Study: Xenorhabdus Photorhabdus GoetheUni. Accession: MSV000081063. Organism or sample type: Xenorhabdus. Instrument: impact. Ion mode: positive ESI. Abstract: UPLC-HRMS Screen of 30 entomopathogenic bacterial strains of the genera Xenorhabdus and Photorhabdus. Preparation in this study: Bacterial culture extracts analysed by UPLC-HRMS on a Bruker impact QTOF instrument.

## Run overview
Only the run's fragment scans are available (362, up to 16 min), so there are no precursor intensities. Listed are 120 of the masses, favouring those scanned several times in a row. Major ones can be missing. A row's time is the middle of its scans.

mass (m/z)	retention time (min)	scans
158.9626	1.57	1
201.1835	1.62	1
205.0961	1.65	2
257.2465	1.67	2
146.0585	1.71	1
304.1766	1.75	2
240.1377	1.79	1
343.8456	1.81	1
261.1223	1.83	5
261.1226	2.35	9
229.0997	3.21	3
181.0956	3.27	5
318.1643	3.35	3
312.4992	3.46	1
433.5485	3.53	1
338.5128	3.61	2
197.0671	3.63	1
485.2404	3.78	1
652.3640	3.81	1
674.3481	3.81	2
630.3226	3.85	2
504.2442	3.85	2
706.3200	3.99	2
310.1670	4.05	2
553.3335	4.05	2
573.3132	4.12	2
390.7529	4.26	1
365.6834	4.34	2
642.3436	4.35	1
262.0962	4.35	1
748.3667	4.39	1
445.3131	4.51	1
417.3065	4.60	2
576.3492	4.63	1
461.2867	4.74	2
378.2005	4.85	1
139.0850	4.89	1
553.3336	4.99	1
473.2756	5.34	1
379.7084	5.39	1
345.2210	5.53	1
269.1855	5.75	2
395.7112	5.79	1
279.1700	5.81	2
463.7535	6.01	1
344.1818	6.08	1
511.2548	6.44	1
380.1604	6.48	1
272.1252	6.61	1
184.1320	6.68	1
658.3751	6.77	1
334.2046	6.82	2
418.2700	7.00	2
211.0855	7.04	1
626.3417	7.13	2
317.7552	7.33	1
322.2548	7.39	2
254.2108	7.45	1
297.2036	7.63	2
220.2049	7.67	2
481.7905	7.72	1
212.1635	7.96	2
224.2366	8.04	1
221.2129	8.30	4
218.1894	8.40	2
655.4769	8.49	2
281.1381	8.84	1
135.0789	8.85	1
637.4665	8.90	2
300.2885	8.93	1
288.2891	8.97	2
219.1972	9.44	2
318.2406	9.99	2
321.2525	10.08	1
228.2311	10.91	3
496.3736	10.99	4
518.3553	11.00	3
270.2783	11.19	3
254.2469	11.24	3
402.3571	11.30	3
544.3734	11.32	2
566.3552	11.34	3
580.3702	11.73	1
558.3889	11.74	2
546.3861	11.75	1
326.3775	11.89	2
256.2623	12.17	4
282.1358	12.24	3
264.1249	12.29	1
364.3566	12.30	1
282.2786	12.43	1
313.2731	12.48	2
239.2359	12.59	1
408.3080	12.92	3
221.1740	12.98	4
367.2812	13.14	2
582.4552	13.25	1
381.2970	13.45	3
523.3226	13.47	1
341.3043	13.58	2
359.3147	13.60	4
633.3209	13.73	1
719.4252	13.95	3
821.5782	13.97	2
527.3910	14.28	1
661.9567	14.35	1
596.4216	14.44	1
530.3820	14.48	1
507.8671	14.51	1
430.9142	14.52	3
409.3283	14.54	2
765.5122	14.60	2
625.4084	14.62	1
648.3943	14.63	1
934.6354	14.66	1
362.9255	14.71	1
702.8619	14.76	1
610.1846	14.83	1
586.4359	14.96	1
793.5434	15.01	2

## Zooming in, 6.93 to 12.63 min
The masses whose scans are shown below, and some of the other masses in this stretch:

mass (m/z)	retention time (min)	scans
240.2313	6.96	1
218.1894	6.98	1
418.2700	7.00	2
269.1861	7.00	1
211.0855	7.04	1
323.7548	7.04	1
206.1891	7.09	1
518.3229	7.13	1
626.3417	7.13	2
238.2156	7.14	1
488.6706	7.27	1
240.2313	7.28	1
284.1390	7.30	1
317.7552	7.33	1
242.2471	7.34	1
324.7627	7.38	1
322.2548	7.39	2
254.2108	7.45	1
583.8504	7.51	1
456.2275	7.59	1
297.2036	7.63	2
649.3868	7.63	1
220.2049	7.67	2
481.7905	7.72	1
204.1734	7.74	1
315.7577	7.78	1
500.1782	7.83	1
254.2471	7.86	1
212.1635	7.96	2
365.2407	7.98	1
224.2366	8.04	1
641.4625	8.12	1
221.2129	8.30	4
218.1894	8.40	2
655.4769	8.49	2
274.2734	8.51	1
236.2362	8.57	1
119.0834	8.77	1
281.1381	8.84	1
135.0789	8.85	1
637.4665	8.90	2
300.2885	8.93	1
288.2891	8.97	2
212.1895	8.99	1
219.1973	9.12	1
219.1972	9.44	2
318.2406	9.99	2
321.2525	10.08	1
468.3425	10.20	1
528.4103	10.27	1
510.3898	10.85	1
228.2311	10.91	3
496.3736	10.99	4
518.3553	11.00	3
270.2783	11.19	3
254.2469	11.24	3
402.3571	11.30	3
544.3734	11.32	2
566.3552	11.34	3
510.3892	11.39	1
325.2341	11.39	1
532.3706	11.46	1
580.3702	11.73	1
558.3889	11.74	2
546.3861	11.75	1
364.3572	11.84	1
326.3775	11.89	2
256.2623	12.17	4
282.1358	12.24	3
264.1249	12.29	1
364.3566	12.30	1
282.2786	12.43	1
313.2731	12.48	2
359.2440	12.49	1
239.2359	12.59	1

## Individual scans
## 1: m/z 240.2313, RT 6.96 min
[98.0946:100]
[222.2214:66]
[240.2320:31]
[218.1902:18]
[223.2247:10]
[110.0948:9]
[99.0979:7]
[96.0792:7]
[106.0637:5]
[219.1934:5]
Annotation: The ion is C15H30NO+. Estimated probability 1.00.
Peak assignments:
  240.2320 = precursor
  222.2214 = C15H28N+
  110.0948 = C7H12N+
  98.0946 = C6H12N+
  96.0792 = C6H10N+

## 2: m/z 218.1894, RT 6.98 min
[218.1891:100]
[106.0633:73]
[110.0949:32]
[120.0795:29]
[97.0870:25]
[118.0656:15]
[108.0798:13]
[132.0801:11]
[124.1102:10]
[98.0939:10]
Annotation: The ion is C15H24N+. Another ion of the same compound would help confirm this. Estimated probability 0.94.
Peak assignments:
  218.1891 = precursor
  132.0801 = C9H10N+
  124.1102 = C8H14N+
  120.0795 = C8H10N+
  118.0656 = C8H8N+
  110.0949 = C7H12N+
  108.0798 = C7H10N+
  106.0633 = C7H8N+

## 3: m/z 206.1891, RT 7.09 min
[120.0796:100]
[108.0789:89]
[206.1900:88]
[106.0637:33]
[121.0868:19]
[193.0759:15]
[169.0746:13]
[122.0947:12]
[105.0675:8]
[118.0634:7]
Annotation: The ion is C14H24N+. Estimated probability 1.00.
Peak assignments:
  206.1900 = precursor
  122.0947 = C8H12N+
  120.0796 = C8H10N+
  108.0789 = C7H10N+
  106.0637 = C7H8N+
  105.0675 = C8H9+

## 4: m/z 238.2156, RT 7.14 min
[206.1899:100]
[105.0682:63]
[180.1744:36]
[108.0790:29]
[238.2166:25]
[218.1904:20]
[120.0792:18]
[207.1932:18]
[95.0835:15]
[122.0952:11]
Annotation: The ion is C15H28NO+. Estimated probability 0.99.
Peak assignments:
  238.2166 = precursor
  206.1899 = C14H24N+
  180.1744 = C12H22N+
  122.0952 = C8H12N+
  120.0792 = C8H10N+
  108.0790 = C7H10N+
  105.0682 = C8H9+
  95.0835 = C7H11+

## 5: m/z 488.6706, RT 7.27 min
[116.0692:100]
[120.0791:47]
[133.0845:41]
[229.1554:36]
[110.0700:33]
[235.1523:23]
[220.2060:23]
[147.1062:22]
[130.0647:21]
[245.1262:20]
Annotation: Low-mass fragments fit 130.0647 C9H8N+, 116.0692 C5H10NO2+. Commonly read as 130.0647 (indole methylene), though other structures fit. No formula scored well. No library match.

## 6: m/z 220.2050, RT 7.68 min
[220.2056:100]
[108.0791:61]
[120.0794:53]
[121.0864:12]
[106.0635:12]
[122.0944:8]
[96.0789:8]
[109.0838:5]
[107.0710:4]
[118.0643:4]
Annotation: The ion is C15H26N+. Estimated probability 0.99.
Peak assignments:
  220.2056 = precursor
  122.0944 = C8H12N+
  120.0794 = C8H10N+
  108.0791 = C7H10N+
  106.0635 = C7H8N+
  96.0789 = C6H10N+

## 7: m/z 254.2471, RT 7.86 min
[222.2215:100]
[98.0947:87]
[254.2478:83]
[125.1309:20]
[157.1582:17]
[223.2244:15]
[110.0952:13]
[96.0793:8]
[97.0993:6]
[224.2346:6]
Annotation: Likely formula C16H31NO ([M+H]+, ion C16H32NO+). Estimated probability 0.87.
Peak assignments:
  254.2478 = precursor
  224.2346 = C15H30N+
  222.2215 = C15H28N+
  157.1582 = C10H21O+
  125.1309 = C9H17+
  110.0952 = C7H12N+
  98.0947 = C6H12N+
  97.0993 = C7H13+
  96.0793 = C6H10N+

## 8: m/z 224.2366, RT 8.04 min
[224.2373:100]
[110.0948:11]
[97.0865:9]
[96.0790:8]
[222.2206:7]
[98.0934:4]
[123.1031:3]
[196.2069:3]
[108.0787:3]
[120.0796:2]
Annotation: Ion formula probably C15H30N+. Estimated probability 0.75.
Peak assignments:
  224.2373 = precursor
  196.2069 = C13H26N+
  110.0948 = C7H12N+
  96.0790 = C6H10N+

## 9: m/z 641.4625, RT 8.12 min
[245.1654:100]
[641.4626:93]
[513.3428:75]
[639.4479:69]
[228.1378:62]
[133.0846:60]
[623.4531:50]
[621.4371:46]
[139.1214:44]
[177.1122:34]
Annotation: Precursor loses H2O to 623.4531. Tentative formulas, best first: C37H61N4O5+, score 0.21; C42H61N2O3+, score 0.18. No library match.

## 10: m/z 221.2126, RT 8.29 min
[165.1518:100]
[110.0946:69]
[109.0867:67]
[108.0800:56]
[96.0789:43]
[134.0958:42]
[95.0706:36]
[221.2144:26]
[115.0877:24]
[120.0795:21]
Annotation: No formula scored well. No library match.

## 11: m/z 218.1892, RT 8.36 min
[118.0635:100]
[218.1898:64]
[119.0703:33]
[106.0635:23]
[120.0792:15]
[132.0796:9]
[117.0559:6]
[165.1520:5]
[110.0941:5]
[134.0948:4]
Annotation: Likely formula C15H23N ([M+H]+, ion C15H24N+). Estimated probability 0.85. Class: Pyridines and derivatives.
Peak assignments:
  218.1898 = precursor
  134.0948 = C9H12N+
  132.0796 = C9H10N+
  120.0792 = C8H10N+
  118.0635 = C8H8N+
  110.0941 = C7H12N+
  106.0635 = C7H8N+
Candidates for C15H23N [M+H]+, with the chance of each:
  2-[(E)-dec-1-enyl]pyridine, CCCCCCCCC=Cc1ccccn1 (0.21)
  2,6-Decamethylene pyridine, c1cc2nc(c1)CCCCCCCCCC2 (0.04)
  something else (0.75)

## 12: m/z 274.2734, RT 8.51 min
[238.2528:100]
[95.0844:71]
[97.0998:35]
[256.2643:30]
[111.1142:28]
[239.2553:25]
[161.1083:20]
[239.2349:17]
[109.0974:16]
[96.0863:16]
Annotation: Ion formula probably C16H36NO2+. Estimated probability 0.88.
Peak assignments:
  256.2643 = C16H34NO+
  239.2349 = C16H31O+
  238.2528 = C16H32N+
  97.0998 = C7H13+
  95.0844 = C7H11+

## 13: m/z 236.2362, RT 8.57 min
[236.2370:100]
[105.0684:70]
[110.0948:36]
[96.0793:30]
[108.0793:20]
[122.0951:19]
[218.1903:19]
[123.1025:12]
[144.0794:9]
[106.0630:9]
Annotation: Ion formula probably C16H30N+. Estimated probability 0.59.
Peak assignments:
  236.2370 = precursor
  122.0951 = C8H12N+
  110.0948 = C7H12N+
  108.0793 = C7H10N+
  105.0684 = C8H9+
  96.0793 = C6H10N+

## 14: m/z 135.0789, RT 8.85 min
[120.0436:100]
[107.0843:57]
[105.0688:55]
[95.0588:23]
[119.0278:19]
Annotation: Ion formula probably C9H11O+. A better scan would help confirm this. Much of the strong signal is not assigned to this ion.

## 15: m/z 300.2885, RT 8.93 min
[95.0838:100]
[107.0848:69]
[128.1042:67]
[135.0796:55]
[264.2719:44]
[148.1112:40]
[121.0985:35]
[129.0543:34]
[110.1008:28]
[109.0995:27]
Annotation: Ion formula probably C18H38NO2+. Much of the strong signal is not assigned to this ion.

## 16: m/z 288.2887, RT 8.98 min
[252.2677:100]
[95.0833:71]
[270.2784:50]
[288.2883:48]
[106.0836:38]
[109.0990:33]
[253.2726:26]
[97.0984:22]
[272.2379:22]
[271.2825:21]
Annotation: Ion formula probably C17H38NO2+. Estimated probability 0.83.
Peak assignments:
  288.2883 = precursor
  270.2784 = C17H36NO+
  252.2677 = C17H34N+
  109.0990 = C8H13+
  95.0833 = C7H11+

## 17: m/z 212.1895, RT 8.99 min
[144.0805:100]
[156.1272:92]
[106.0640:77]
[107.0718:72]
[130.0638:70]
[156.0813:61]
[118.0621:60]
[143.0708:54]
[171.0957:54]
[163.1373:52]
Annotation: Precursor loses C4H8 to 156.1272. No formula scored well. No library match.

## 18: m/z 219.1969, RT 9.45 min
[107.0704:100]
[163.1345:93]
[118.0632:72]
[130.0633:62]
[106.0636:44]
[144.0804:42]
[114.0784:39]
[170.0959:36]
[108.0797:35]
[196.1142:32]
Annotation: Precursor loses C4H8 to 163.1345. No formula scored well. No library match.

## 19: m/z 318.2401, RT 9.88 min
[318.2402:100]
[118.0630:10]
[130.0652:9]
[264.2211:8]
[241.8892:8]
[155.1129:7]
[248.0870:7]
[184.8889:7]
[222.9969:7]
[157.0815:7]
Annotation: Ion formula probably C20H32NO2+. A better scan would help confirm this.

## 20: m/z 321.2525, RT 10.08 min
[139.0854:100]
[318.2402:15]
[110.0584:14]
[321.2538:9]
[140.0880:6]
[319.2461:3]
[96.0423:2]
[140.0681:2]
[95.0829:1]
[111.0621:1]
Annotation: Ion formula probably C19H33N2O2+. Estimated probability 0.58.
Peak assignments:
  321.2538 = precursor
  139.0854 = C7H11N2O+
  110.0584 = C6H8NO+

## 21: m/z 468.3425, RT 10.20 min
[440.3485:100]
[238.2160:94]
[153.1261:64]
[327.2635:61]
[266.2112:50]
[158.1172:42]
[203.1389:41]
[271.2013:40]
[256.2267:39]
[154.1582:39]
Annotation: [M+H]+ of C25H45N3O5; a weak lead is Xefoampeptide D, CCCCCC1CC(=O)NC(CC(C)C)C(=O)NC(CC(C)C)C(=O)NC(C(C)C)C(=O)O1 or something close to it. Estimated probability 0.51. Class: Peptidomimetics.
Peak assignments:
  440.3485 = C24H46N3O4+
  271.2013 = C14H27N2O3+
  266.2112 = C16H28NO2+
  256.2267 = C15H30NO2+
  238.2160 = C15H28NO+
  203.1389 = C9H19N2O3+
  158.1172 = C8H16NO2+
  154.1582 = C10H20N+
  153.1261 = C10H17O+
Candidates for C25H45N3O5 [M+H]+, with the chance of each:
  Xefoampeptide D, CCCCC1CC(=O)NC(CC(C)C)C(=O)NC(CC(C)C)C(=O)NC(C(C)(C)C)C(=O)O1 (0.13)
  CCCCCCCC1CC(=O)NC(CC(C)C)C(=O)NC(CC(C)C)C(=O)NC(C)C(=O)O1 (in silico) (0.09)
  something else (0.78)

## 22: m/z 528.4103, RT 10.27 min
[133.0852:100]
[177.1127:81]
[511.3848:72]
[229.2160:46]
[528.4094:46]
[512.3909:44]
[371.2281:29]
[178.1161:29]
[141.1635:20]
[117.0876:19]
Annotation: [M+NH4]+ of C26H54O9; probably CCCCCCCCCCOCCOCCOCCOCCOCCOCCOCCOCCO or a near isomer. Estimated probability 0.71.
Peak assignments:
  528.4094 = precursor
  511.3848 = C26H55O9+
  371.2281 = C16H35O9+
  229.2160 = C14H29O2+
  177.1127 = C8H17O4+
  141.1635 = C10H21+
  133.0852 = C6H13O3+

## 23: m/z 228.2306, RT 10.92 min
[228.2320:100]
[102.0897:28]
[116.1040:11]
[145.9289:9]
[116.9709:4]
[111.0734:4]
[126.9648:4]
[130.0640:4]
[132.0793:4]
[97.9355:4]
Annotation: Ion formula probably C14H30NO+. A better scan would help confirm this.

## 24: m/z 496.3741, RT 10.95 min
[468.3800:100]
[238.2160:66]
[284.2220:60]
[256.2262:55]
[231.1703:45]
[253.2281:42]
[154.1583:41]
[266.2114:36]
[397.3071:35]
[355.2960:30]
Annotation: Putatively Xefoampeptide B (C27H49N3O5, [M+H]+): CCCCCCCC1CC(=O)NC(CC(C)C)C(=O)NC(CC(C)C)C(=O)NC(C(C)C)C(=O)O1 Regioisomers cannot be ruled out by MS2. Compound class: Peptidomimetics.
Peak assignments:
  468.3800 = C26H50N3O4+
  284.2220 = C16H30NO3+
  266.2114 = C16H28NO2+
  256.2262 = C15H30NO2+
  253.2281 = C15H29N2O+
  238.2160 = C15H28NO+
  154.1583 = C10H20N+

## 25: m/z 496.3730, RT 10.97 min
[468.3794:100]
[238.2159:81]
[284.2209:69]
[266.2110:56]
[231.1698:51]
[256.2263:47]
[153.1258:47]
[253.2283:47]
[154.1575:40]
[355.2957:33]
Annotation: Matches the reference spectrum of Xefoampeptide B. Formula C27H49N3O5, ion [M+H]+, structure O=C1OC(CCCCCCC)CC(=O)NC(CC(C)C)C(=O)NC(CC(C)C)C(=O)NC1C(C)C. Regioisomers cannot be ruled out by MS2. Compound class: Organic acids and derivatives > Peptidomimetics.
Peak assignments:
  468.3794 = C26H50N3O4+
  284.2209 = C16H30NO3+
  266.2110 = C16H28NO2+
  256.2263 = C15H30NO2+
  253.2283 = C15H29N2O+
  238.2159 = C15H28NO+
  231.1698 = C11H23N2O3+
  154.1575 = C10H20N+
  153.1258 = C10H17O+

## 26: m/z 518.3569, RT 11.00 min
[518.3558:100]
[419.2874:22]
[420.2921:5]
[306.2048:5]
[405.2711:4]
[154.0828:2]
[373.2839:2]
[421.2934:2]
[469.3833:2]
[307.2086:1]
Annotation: Elutes with scan 24, and the two masses fit one molecule, C27H49N3O5, as [M+H]+ there and [M+Na]+ here. The ion is then C27H49N3NaO5+.

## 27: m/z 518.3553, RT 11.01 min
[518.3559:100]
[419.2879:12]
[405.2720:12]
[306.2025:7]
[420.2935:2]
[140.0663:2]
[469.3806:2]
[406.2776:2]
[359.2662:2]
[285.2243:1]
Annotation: Elutes with scan 24, and together they fit one molecule, C27H49N3O5, as [M+H]+ there and [M+Na]+ here. That would make the ion C27H49N3NaO5+.

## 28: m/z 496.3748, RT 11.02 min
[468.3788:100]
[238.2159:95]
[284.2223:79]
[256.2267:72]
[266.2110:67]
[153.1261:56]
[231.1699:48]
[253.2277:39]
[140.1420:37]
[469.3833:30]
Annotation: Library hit: Xefoampeptide B; C27H49N3O5; [M+H]+; CCCCCCCC1CC(=O)NC(CC(C)C)C(=O)NC(CC(C)C)C(=O)NC(C(C)C)C(=O)O1. Stereochemistry is not determined.
Peak assignments:
  468.3788 = C26H50N3O4+
  284.2223 = C16H30NO3+
  266.2110 = C16H28NO2+
  256.2267 = C15H30NO2+
  253.2277 = C15H29N2O+
  238.2159 = C15H28NO+
  231.1699 = C11H23N2O3+
  153.1261 = C10H17O+
  140.1420 = C9H18N+

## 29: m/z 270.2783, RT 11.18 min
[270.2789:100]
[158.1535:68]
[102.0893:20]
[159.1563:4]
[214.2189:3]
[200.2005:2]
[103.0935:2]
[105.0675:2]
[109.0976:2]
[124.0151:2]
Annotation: Likely formula C17H35NO ([M+H]+, ion C17H36NO+). Estimated probability 0.93.
Peak assignments:
  270.2789 = precursor
  158.1535 = C9H20NO+
  102.0893 = C5H12NO+
Candidates for C17H35NO [M+H]+, with the chance of each:
  N-octylnonanamide, CCCCCCCCNC(=O)CCCCCCCC (0.14)
  N-(2-ethylhexyl)-3,5,5-trimethylhexanamide, CCCCC(CC)CNC(=O)CC(C)CC(C)(C)C (0.09)
  7-methyl-N-octyloctanamide, CCCCCCCCNC(=O)CCCCCC(C)C (0.06)
  something else (0.71)

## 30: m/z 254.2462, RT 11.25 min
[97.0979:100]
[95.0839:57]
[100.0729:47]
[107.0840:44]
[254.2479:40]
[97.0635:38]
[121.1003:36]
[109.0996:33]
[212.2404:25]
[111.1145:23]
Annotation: The ion is C16H32NO+. Estimated probability 0.91.
Peak assignments:
  254.2479 = precursor
  121.1003 = C9H13+
  111.1145 = C8H15+
  109.0996 = C8H13+
  107.0840 = C8H11+
  97.0635 = C6H9O+
  95.0839 = C7H11+

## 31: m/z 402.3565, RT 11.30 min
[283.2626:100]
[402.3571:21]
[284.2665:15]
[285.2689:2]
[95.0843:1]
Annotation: [M]+ of C23H48NO4; probably 2-hexadecanoyloxyethyl-bis(2-hydroxyethyl)-methylazanium, CCCCCCCCCCCCCCCC(=O)OCC[N+](C)(CCO)CCO or a near isomer. Estimated probability 0.70.
Peak assignments:
  402.3571 = precursor
  283.2626 = C18H35O2+

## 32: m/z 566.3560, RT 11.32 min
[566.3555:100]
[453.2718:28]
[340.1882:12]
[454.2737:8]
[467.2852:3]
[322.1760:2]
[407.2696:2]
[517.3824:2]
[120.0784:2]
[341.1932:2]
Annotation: Likely formula C31H49N3O5 ([M+Na]+, ion C31H49N3NaO5+). Another ion of the same compound would help confirm this. Estimated probability 0.92.

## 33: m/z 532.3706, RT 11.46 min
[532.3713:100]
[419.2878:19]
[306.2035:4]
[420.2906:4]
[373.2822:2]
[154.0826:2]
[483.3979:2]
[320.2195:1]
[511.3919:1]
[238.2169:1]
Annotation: Ion formula probably C28H51N3NaO5+. Estimated probability 0.60.
Peak assignments:
  532.3713 = precursor
  238.2169 = C15H28NO+

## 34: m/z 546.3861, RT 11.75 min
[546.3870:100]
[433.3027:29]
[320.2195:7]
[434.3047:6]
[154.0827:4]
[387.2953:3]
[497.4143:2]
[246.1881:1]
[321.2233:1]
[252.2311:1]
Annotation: Ion formula probably C29H53N3NaO5+. Estimated probability 0.70. Class: Carboxylic acids and derivatives.
Peak assignments:
  546.3870 = precursor
  252.2311 = C16H30NO+

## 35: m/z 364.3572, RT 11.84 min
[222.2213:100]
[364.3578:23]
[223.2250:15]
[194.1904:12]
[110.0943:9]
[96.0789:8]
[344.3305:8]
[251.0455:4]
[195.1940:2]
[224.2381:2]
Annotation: Tentative formulas, best first: C24H46NO+, score 0.82. The first would be C24H45NO as [M+H]+. If C24H46NO+: peaks explained: 222.2213 C15H28N+, 194.1904 C13H24N+, 110.0943 C7H12N+, 96.0789 C6H10N+. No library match.

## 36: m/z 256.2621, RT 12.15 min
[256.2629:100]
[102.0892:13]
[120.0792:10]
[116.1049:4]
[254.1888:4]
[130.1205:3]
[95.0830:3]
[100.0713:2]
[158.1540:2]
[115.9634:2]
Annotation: Ion formula probably C16H34NO+.

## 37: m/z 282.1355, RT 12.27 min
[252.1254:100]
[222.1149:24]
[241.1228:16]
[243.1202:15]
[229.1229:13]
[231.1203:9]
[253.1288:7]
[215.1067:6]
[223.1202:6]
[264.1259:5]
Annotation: Precursor loses CH2O to 252.1254, C2H4O2 to 222.1149. Tentative formulas, best first: C14H21ClN3O+, score 0.39. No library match.

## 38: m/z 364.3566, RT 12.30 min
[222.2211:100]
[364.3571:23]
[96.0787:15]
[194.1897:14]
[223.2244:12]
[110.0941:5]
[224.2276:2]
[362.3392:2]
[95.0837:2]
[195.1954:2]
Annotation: Tentative formulas, best first: C24H46NO+, score 0.89. The first would be C24H45NO as [M+H]+. If C24H46NO+: assigned product ions: 222.2211 C15H28N+, 194.1897 C13H24N+, 110.0941 C7H12N+, 96.0787 C6H10N+. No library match.

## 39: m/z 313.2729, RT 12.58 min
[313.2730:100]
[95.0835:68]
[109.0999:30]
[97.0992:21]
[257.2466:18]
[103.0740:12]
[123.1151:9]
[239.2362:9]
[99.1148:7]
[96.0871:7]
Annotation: Probably MG 16:0, C19H38O4, as [M+H-H2O]+. Estimated probability 0.73.
Peak assignments:
  313.2730 = precursor
  257.2466 = C16H33O2+
  239.2362 = C16H31O+
  123.1151 = C9H15+
  109.0999 = C8H13+
  103.0740 = C5H11O2+
  99.1148 = C7H15+
  97.0992 = C7H13+
  95.0835 = C7H11+

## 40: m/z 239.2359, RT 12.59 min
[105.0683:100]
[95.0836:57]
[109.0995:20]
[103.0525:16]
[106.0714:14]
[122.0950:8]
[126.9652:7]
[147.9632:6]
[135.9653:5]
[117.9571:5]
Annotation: Ion formula probably C16H31O+. A better scan would help confirm this. Much of the strong signal is not assigned to this ion.

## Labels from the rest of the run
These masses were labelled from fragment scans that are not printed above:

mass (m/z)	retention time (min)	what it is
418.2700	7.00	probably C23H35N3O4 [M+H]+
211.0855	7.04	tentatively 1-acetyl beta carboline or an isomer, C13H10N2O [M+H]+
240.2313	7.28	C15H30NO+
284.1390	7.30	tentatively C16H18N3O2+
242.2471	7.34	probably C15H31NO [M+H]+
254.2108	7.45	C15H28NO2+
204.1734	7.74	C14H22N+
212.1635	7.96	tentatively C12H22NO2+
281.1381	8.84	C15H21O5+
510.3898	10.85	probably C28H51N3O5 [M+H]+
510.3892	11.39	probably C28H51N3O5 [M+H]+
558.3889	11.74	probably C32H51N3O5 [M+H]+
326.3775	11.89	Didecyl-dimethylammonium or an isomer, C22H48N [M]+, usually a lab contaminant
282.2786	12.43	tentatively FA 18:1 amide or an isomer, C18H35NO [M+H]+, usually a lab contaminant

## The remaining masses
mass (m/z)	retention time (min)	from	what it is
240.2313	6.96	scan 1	C15H30NO+
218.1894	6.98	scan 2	probably C15H24N+
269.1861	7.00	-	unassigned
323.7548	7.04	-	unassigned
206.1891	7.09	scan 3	C14H24N+
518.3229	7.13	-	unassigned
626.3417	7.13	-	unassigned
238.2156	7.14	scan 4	C15H28NO+
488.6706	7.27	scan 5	unassigned
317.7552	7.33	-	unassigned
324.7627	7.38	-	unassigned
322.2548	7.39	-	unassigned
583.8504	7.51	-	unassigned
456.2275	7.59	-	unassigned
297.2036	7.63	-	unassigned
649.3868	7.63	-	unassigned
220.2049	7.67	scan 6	C15H26N+
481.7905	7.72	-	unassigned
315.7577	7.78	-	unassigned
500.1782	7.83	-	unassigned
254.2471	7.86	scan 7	probably C16H31NO [M+H]+
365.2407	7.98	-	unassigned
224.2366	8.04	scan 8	tentatively C15H30N+
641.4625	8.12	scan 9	unassigned
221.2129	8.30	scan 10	unassigned
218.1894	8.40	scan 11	probably C15H23N [M+H]+
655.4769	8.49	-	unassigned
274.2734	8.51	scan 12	tentatively C16H36NO2+
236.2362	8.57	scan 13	tentatively C16H30N+
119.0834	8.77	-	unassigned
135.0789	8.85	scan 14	tentatively C9H11O+ (the spectrum may be mixed)
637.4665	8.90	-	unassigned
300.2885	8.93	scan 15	tentatively C18H38NO2+ (the spectrum may be mixed)
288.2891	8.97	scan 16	tentatively C17H38NO2+
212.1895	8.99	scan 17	unassigned
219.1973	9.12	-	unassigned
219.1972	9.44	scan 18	unassigned
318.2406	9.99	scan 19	tentatively C20H32NO2+
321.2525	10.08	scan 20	tentatively C19H33N2O2+
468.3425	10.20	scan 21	tentatively Xefoampeptide D or an isomer, C25H45N3O5 [M+H]+
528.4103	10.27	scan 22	likely CCCCCCCCCCOCCOCCOCCOCCOCCOCCOCCOCCO or an isomer, C26H54O9 [M+NH4]+, usually a lab contaminant
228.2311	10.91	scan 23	tentatively C14H30NO+
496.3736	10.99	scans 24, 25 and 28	putatively Xefoampeptide B or an isomer, C27H49N3O5 [M+H]+
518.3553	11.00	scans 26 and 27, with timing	probably [M+Na]+ of the molecule that gives 496.3736 (putatively Xefoampeptide B or an isomer)
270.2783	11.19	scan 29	probably C17H35NO [M+H]+
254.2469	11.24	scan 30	C16H32NO+
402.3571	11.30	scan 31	likely 2-hexadecanoyloxyethyl-bis(2-hydroxyethyl)-methylazanium or an isomer, C23H48NO4 [M]+, usually a lab contaminant
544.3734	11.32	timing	probably [M+H]+ of the molecule that gives 566.3552 (C31H49N3O5)
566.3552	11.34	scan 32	probably C31H49N3O5 [M+Na]+
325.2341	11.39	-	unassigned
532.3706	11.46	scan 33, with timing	probably [M+Na]+ of the molecule that gives 510.3892 (C28H51N3O5)
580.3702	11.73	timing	probably [M+Na]+ of the molecule that gives 558.3889 (C32H51N3O5)
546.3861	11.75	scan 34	tentatively C29H53N3NaO5+
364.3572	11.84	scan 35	unassigned
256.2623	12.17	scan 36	tentatively C16H34NO+
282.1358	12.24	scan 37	unassigned
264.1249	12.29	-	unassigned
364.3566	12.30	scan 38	unassigned
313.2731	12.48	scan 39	likely MG 16:0, C19H38O4 [M+H-H2O]+
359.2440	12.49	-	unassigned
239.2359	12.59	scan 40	tentatively C16H31O+ (the spectrum may be mixed)

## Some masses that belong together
- At 10.99 min, 2 masses probably come from one molecule, putatively Xefoampeptide B or an isomer (C27H49N3O5): 496.3736 [M+H]+ and 518.3553 [M+Na]+.
- At 11.34 min, 2 masses probably come from one molecule, C31H49N3O5: 566.3552 [M+Na]+ and 544.3734 [M+H]+.
- At 11.39 min, 2 masses probably come from one molecule, C28H51N3O5: 510.3892 [M+H]+ and 532.3706 [M+Na]+.
- At 11.74 min, 2 masses probably come from one molecule, C32H51N3O5: 558.3889 [M+H]+ and 580.3702 [M+Na]+.